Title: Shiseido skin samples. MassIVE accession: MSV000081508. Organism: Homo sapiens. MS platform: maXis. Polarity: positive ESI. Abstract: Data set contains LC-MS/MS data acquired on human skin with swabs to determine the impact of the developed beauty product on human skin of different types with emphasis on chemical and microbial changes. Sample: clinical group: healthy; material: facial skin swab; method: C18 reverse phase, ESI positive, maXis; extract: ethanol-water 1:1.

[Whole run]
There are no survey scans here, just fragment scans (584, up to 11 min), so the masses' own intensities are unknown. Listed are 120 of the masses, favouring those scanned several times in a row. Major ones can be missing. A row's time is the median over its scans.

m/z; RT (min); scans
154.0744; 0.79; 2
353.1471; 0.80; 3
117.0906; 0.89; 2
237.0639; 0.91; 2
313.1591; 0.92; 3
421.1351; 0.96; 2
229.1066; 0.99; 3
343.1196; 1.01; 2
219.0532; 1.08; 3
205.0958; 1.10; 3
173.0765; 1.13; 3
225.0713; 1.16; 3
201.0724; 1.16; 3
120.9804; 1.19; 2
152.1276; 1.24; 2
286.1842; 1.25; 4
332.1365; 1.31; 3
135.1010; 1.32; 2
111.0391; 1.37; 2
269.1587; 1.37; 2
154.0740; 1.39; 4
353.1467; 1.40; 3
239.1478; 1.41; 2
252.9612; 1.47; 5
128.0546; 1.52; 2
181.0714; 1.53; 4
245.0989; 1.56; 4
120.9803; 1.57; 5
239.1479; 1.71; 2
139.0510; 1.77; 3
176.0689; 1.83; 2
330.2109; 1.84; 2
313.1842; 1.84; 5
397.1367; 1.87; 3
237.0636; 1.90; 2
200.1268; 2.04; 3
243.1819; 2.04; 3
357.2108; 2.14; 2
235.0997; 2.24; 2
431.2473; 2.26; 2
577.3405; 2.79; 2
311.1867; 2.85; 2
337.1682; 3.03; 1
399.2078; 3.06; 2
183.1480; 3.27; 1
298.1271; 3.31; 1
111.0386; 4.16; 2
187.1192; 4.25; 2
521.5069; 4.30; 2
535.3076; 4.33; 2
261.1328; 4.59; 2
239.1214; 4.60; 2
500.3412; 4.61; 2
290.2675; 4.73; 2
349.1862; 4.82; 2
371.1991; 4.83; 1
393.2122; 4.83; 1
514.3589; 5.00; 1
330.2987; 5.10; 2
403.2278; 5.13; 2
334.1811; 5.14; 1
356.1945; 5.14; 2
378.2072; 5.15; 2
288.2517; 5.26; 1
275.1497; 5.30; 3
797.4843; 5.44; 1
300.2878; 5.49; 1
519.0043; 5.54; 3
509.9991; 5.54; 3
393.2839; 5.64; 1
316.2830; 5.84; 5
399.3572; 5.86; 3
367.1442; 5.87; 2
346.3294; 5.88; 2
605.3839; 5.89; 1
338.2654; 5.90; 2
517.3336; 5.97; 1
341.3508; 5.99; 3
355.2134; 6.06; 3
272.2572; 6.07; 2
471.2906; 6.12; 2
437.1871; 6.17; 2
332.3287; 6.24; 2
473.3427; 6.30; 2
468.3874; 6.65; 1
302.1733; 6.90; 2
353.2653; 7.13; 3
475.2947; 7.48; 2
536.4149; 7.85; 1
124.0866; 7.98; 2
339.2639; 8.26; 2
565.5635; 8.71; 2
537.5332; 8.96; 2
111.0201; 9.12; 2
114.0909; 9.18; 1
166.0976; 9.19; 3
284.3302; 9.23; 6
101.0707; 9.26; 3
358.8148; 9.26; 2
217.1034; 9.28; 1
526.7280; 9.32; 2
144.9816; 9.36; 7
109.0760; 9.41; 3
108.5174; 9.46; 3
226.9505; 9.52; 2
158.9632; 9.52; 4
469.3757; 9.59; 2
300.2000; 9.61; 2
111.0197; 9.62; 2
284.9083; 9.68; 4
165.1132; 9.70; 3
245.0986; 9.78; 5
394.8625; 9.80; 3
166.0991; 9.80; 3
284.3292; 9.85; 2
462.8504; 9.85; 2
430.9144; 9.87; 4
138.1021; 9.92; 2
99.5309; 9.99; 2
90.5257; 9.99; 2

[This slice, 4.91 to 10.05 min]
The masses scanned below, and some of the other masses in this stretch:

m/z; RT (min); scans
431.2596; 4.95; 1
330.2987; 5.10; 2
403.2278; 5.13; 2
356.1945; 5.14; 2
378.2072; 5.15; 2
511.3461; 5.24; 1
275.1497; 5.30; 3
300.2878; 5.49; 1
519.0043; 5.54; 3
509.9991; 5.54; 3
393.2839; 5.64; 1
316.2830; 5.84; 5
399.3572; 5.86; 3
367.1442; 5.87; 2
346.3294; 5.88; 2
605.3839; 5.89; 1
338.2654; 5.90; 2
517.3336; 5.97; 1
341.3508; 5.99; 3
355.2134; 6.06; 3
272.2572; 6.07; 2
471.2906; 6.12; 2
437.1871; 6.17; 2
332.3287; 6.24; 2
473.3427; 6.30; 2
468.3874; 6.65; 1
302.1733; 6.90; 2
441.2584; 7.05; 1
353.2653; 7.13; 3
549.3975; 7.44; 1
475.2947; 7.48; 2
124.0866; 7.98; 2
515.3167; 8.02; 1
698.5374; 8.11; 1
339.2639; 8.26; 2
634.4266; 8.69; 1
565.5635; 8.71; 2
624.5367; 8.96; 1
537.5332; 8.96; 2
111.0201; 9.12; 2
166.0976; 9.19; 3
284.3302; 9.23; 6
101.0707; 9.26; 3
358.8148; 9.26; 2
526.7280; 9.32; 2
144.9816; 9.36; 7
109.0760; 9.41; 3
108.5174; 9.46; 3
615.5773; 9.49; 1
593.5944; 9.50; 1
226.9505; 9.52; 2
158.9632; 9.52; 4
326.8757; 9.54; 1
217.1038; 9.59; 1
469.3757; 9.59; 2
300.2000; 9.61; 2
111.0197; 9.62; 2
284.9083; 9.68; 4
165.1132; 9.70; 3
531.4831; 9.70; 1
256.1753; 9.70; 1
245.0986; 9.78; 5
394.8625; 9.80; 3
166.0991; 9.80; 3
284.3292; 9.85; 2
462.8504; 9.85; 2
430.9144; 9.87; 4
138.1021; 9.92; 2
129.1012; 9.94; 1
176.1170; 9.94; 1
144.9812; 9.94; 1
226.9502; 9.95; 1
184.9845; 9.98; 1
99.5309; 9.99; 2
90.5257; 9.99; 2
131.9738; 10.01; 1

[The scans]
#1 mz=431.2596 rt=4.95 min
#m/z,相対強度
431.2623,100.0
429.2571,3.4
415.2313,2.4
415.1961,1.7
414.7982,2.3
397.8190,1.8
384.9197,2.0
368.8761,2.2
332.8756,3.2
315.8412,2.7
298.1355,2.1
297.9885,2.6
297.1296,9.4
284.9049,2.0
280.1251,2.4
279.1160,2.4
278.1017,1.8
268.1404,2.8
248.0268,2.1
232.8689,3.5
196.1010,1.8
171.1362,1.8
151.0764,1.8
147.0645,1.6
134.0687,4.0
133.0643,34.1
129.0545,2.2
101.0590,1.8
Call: Ion C20H40NaO8+, likely [M+Na]+ of C20H40O8; structure open. This ion alone may not settle the call.
Peaks:
101.0590 C5H9O2+
129.0545 C6H9O3+
147.0645 C6H11O4+
151.0764 C9H11O2+
171.1362 C10H19O2+
415.2313 C19H36NaO8+ (CH4 lost)
431.2623 C20H40NaO8+ precursor

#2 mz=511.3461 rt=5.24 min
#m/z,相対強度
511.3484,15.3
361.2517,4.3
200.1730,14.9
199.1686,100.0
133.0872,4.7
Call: Tentative composition C25H51O10+.
Ranked candidates for C25H50O10 [M+H]+:
CCCCCCCCCC(=O)OCCOCCOCC(O)COCCOCCOCCOCCO (in silico) (0.11)
none of these (0.89)
Peaks:
133.0872 C6H13O3+
199.1686 C12H23O2+
511.3484 C25H51O10+ precursor

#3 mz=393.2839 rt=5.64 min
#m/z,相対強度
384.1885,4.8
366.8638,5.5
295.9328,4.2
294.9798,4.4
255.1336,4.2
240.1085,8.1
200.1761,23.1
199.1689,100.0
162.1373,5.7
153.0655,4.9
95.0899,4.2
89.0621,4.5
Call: Tentative composition C20H41O7+. This ion alone may not settle the call.
Peaks:
199.1689 C12H23O2+

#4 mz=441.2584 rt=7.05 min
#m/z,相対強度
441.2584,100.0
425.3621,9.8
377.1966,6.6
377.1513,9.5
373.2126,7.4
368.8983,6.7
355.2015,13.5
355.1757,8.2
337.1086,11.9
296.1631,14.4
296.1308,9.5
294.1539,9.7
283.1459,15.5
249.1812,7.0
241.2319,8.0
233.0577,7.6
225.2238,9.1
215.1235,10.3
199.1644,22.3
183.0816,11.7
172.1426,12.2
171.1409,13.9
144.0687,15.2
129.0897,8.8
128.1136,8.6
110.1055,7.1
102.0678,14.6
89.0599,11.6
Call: Low-mass fragments fit 172.1426 C8H18N3O+, 89.0599 C4H9O2+. Commonly read as 89.0599 (polyethylene glycol unit), though other structures fit. No formula scored well. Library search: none.

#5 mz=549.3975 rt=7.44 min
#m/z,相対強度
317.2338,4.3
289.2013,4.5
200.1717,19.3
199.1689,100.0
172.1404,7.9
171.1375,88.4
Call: Tentative formulas, best first: C29H57O9+ 0.32. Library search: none.

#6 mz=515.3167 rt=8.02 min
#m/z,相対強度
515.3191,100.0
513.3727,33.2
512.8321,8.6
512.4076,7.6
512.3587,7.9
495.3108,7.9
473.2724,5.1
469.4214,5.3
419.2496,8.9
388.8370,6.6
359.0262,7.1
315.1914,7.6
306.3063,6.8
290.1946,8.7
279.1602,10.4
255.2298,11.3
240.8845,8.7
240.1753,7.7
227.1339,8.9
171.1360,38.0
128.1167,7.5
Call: Precursor loses HF to 495.3108, C3H6 to 473.2724. Low-mass fragments fit 128.1167 C6H14N3+. No formula scored well. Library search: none.

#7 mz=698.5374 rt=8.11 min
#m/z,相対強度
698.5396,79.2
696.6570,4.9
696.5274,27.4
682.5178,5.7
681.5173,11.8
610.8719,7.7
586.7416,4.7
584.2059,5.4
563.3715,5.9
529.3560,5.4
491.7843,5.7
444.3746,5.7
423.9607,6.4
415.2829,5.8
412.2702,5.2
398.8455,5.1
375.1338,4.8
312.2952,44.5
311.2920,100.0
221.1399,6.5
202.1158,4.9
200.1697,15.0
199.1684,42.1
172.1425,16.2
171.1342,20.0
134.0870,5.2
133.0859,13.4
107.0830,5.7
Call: Ion C36H76NO11+, likely [M+NH4]+ of C36H72O11; structure open.
Ranked candidates for C36H72O11 [M+NH4]+:
CCCCCCCCCCCCCCCCCC(=O)OCCOCCOCCOCCOCCOCCOCCOCCOCCO (0.38)
CCCCCCCCCC(=O)OCCOCCOCCOCCOCCOCCOCCOCCOCCOCCCCCCCC (0.03)
none of these (0.59)
Peaks:
133.0859 C6H13O3+
199.1684 C12H23O2+
221.1399 C10H21O5+
311.2920 C20H39O2+
529.3560 C25H53O11+
681.5173 C36H73O11+ (NH3 lost)
698.5396 C36H76NO11+ precursor

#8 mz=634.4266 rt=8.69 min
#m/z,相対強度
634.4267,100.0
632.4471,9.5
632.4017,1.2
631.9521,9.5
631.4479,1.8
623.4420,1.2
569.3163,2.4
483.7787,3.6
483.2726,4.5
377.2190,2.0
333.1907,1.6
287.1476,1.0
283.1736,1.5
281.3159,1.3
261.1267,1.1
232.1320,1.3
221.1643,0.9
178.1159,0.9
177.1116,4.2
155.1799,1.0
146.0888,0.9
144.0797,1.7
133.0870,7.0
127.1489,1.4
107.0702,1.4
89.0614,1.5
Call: Low-mass fragments fit 155.1799 C11H23+, 127.1489 C9H19+, 107.0702 C4H11O3+, 89.0614 C4H9O2+. Commonly read as 89.0614 (polyethylene glycol unit), though other structures fit. No formula scored well. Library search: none.

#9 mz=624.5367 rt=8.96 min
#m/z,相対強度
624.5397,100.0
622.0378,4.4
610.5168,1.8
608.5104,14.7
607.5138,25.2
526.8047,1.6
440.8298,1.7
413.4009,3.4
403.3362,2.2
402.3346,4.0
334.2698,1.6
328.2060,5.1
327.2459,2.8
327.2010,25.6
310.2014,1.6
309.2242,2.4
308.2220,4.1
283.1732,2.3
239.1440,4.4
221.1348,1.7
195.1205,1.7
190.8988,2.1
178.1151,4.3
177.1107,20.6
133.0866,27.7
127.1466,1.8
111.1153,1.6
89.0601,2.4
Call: Precursor loses NH3 to 607.5138. Low-mass fragments fit 127.1466 C9H19+, 111.1153 C8H15+, 89.0601 C4H9O2+. No formula scored well. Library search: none.

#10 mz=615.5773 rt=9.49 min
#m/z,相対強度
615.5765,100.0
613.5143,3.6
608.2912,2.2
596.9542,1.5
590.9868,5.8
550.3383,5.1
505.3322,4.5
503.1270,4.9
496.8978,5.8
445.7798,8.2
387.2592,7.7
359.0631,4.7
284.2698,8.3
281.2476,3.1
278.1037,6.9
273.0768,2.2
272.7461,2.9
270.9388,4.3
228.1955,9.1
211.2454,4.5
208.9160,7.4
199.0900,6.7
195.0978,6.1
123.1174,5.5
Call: Ion formula C38H76N2NaO2+; adduct and structure open. This ion alone may not settle the call.

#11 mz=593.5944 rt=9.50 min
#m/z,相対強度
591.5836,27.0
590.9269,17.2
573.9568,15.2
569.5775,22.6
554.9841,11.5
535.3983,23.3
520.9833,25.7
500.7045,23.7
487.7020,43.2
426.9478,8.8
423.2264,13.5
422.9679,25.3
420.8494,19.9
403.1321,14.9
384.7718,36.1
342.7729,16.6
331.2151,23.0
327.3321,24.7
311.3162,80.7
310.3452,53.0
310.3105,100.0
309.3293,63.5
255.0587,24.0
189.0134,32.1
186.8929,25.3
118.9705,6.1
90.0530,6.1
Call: Tentative composition C38H77N2O2+.

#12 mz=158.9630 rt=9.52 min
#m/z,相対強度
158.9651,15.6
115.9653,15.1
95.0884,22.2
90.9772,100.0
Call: Reads as salt cluster ion. A better scan would help confirm this.

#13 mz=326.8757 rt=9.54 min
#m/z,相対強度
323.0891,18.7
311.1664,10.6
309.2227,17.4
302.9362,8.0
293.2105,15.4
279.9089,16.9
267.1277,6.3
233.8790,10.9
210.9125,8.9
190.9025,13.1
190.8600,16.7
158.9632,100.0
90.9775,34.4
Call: Reads as inorganic or metal-containing ion. A better scan would help confirm this.

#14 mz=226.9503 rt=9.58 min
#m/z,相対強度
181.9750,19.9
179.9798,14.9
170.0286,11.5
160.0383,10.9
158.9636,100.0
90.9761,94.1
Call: Reads as salt cluster ion. A better scan would help confirm this.

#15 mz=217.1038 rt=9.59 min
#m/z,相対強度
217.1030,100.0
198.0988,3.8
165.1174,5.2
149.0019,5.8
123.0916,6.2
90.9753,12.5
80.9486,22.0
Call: Reads as inorganic or metal-containing ion. A better scan would help confirm this.

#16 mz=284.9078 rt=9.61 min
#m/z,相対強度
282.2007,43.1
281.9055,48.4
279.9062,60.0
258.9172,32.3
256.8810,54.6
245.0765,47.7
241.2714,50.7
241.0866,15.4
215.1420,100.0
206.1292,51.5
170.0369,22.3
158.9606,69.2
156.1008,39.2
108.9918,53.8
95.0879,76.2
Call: Reads as inorganic or metal-containing ion. A better scan would help confirm this.

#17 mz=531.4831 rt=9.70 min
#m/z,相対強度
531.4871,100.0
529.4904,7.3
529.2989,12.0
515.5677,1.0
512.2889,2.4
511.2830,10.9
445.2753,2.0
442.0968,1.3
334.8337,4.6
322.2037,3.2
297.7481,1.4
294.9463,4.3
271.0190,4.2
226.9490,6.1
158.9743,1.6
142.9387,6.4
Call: Ion formula C32H64N2NaO2+; adduct and structure open. This ion alone may not settle the call.

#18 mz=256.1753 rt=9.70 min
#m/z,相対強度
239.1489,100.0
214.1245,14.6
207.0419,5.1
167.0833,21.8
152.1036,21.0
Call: Likely pentaethylene glycol, OCCOCCOCCOCCOCCO (C10H22O6, [M+NH4]+). A better scan would help confirm this.
Ranked candidates for C10H22O6 [M+NH4]+:
pentaethylene glycol, OCCOCCOCCOCCOCCO (0.82)
none of these (0.18)
Peaks:
239.1489 C10H23O6+ (NH3 lost)

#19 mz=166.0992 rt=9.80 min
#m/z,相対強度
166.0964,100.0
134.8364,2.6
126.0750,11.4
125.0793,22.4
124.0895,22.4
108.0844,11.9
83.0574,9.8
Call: Tentative composition C8H12N3O+. A better scan would help confirm this.

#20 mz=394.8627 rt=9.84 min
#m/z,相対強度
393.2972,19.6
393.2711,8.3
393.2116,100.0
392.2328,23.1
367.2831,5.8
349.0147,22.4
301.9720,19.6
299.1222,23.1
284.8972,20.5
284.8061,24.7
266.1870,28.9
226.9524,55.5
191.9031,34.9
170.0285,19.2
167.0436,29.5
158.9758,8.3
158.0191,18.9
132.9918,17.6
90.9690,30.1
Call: Reads as salt cluster ion (C3H7O8Cl2Na5K+). A better scan would help confirm this.

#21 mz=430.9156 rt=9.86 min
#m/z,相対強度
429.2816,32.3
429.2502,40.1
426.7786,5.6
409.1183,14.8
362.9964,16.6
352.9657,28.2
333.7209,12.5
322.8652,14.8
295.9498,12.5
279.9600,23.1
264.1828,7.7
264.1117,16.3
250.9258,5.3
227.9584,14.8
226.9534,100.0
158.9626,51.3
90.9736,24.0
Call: Reads as salt cluster ion. A better scan would help confirm this.

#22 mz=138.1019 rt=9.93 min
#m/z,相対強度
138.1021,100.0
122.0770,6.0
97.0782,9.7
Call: Tentative composition C7H12N3+. A better scan would help confirm this.

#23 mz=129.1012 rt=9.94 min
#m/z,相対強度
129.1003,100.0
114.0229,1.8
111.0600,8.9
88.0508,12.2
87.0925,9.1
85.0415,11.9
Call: Low-mass fragments fit 87.0925 C4H11N2+. No formula scored well. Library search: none.

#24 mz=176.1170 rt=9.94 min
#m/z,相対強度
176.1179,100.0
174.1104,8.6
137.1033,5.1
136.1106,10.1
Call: Ion formula C10H14N3+; adduct and structure open. A better scan would help confirm this.

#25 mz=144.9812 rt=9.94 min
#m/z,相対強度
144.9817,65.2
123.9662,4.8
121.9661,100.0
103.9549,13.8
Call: Reads as inorganic or metal-containing ion.

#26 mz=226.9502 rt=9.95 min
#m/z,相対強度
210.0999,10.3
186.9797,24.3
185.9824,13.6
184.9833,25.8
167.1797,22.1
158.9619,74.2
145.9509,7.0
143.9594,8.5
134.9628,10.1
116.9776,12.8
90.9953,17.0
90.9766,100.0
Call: Reads as salt cluster ion. A better scan would help confirm this.

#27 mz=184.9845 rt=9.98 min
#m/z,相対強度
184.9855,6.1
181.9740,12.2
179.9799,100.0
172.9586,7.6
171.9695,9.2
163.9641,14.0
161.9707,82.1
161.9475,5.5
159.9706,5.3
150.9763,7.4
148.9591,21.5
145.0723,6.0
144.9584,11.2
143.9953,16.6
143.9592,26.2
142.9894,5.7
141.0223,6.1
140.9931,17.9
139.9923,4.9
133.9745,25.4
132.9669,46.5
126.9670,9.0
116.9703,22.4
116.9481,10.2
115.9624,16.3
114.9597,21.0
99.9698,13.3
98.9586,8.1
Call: Reads as inorganic or metal-containing ion. A better scan would help confirm this.

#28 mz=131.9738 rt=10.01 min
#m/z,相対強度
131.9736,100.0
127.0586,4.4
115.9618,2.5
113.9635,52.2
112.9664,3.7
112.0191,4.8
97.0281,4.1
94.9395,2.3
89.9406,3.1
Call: Reads as inorganic or metal-containing ion. A better scan would help confirm this.

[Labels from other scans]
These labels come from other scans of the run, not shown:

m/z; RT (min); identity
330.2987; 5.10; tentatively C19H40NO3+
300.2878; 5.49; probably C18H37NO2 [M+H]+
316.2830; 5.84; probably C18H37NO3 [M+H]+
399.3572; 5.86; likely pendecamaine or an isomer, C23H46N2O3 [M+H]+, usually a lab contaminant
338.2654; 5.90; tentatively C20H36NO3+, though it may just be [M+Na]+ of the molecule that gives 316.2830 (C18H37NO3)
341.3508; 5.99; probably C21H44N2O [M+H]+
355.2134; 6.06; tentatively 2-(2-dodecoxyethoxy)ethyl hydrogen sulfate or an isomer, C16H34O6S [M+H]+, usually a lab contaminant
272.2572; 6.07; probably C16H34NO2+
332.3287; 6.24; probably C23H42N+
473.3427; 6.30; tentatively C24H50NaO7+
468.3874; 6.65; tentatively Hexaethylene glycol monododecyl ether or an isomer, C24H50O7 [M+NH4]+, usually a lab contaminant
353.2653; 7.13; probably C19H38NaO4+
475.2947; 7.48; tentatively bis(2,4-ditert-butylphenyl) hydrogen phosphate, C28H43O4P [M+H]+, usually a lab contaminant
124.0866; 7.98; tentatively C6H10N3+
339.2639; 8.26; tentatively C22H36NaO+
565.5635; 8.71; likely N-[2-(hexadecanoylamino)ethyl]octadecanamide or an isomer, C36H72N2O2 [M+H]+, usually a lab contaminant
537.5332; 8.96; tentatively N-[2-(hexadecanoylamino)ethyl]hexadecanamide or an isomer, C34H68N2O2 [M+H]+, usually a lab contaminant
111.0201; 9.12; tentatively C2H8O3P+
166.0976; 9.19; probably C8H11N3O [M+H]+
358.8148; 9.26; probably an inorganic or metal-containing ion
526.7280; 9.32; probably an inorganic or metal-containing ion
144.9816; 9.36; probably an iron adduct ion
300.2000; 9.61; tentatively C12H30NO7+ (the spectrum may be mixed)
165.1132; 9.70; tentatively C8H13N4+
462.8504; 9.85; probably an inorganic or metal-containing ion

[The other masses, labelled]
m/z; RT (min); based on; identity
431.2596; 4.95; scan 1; probably C20H40O8 [M+Na]+
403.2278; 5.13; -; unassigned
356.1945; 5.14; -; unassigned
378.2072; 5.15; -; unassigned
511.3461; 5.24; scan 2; tentatively C25H51O10+
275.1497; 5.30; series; probably a PEG-type polymer or detergent, in a series with steps of C2H4O
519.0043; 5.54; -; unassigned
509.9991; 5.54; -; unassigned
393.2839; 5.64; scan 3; tentatively C20H41O7+
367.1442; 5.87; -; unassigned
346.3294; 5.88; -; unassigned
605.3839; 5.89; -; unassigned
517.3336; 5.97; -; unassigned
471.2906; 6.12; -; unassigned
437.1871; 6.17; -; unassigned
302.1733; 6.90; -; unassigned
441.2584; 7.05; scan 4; unassigned
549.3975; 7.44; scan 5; unassigned
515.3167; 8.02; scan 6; unassigned
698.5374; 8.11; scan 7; probably C36H72O11 [M+NH4]+
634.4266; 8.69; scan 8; unassigned
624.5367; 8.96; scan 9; unassigned
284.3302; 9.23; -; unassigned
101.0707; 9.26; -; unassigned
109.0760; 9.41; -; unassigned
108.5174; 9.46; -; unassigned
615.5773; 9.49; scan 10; probably C38H76N2NaO2+
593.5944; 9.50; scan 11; tentatively C38H77N2O2+
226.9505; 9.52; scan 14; probably a salt cluster ion
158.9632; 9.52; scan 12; probably a salt cluster ion
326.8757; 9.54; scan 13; probably an inorganic or metal-containing ion
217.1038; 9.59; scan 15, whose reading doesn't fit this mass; unassigned
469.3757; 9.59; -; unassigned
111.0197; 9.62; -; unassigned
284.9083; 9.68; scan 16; probably an inorganic or metal-containing ion
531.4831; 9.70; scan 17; probably C32H64N2NaO2+
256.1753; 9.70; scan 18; likely pentaethylene glycol, C10H22O6 [M+NH4]+, usually a lab contaminant
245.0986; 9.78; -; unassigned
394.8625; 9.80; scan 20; probably a salt cluster ion
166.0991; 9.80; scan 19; tentatively C8H12N3O+
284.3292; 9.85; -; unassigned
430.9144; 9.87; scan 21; probably a salt cluster ion
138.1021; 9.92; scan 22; tentatively C7H12N3+
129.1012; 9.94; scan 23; unassigned
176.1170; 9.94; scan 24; probably C10H14N3+
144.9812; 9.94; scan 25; probably an inorganic or metal-containing ion
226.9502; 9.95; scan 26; probably a salt cluster ion
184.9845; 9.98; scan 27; probably an inorganic or metal-containing ion
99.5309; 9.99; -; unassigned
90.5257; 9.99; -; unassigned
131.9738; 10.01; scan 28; probably an inorganic or metal-containing ion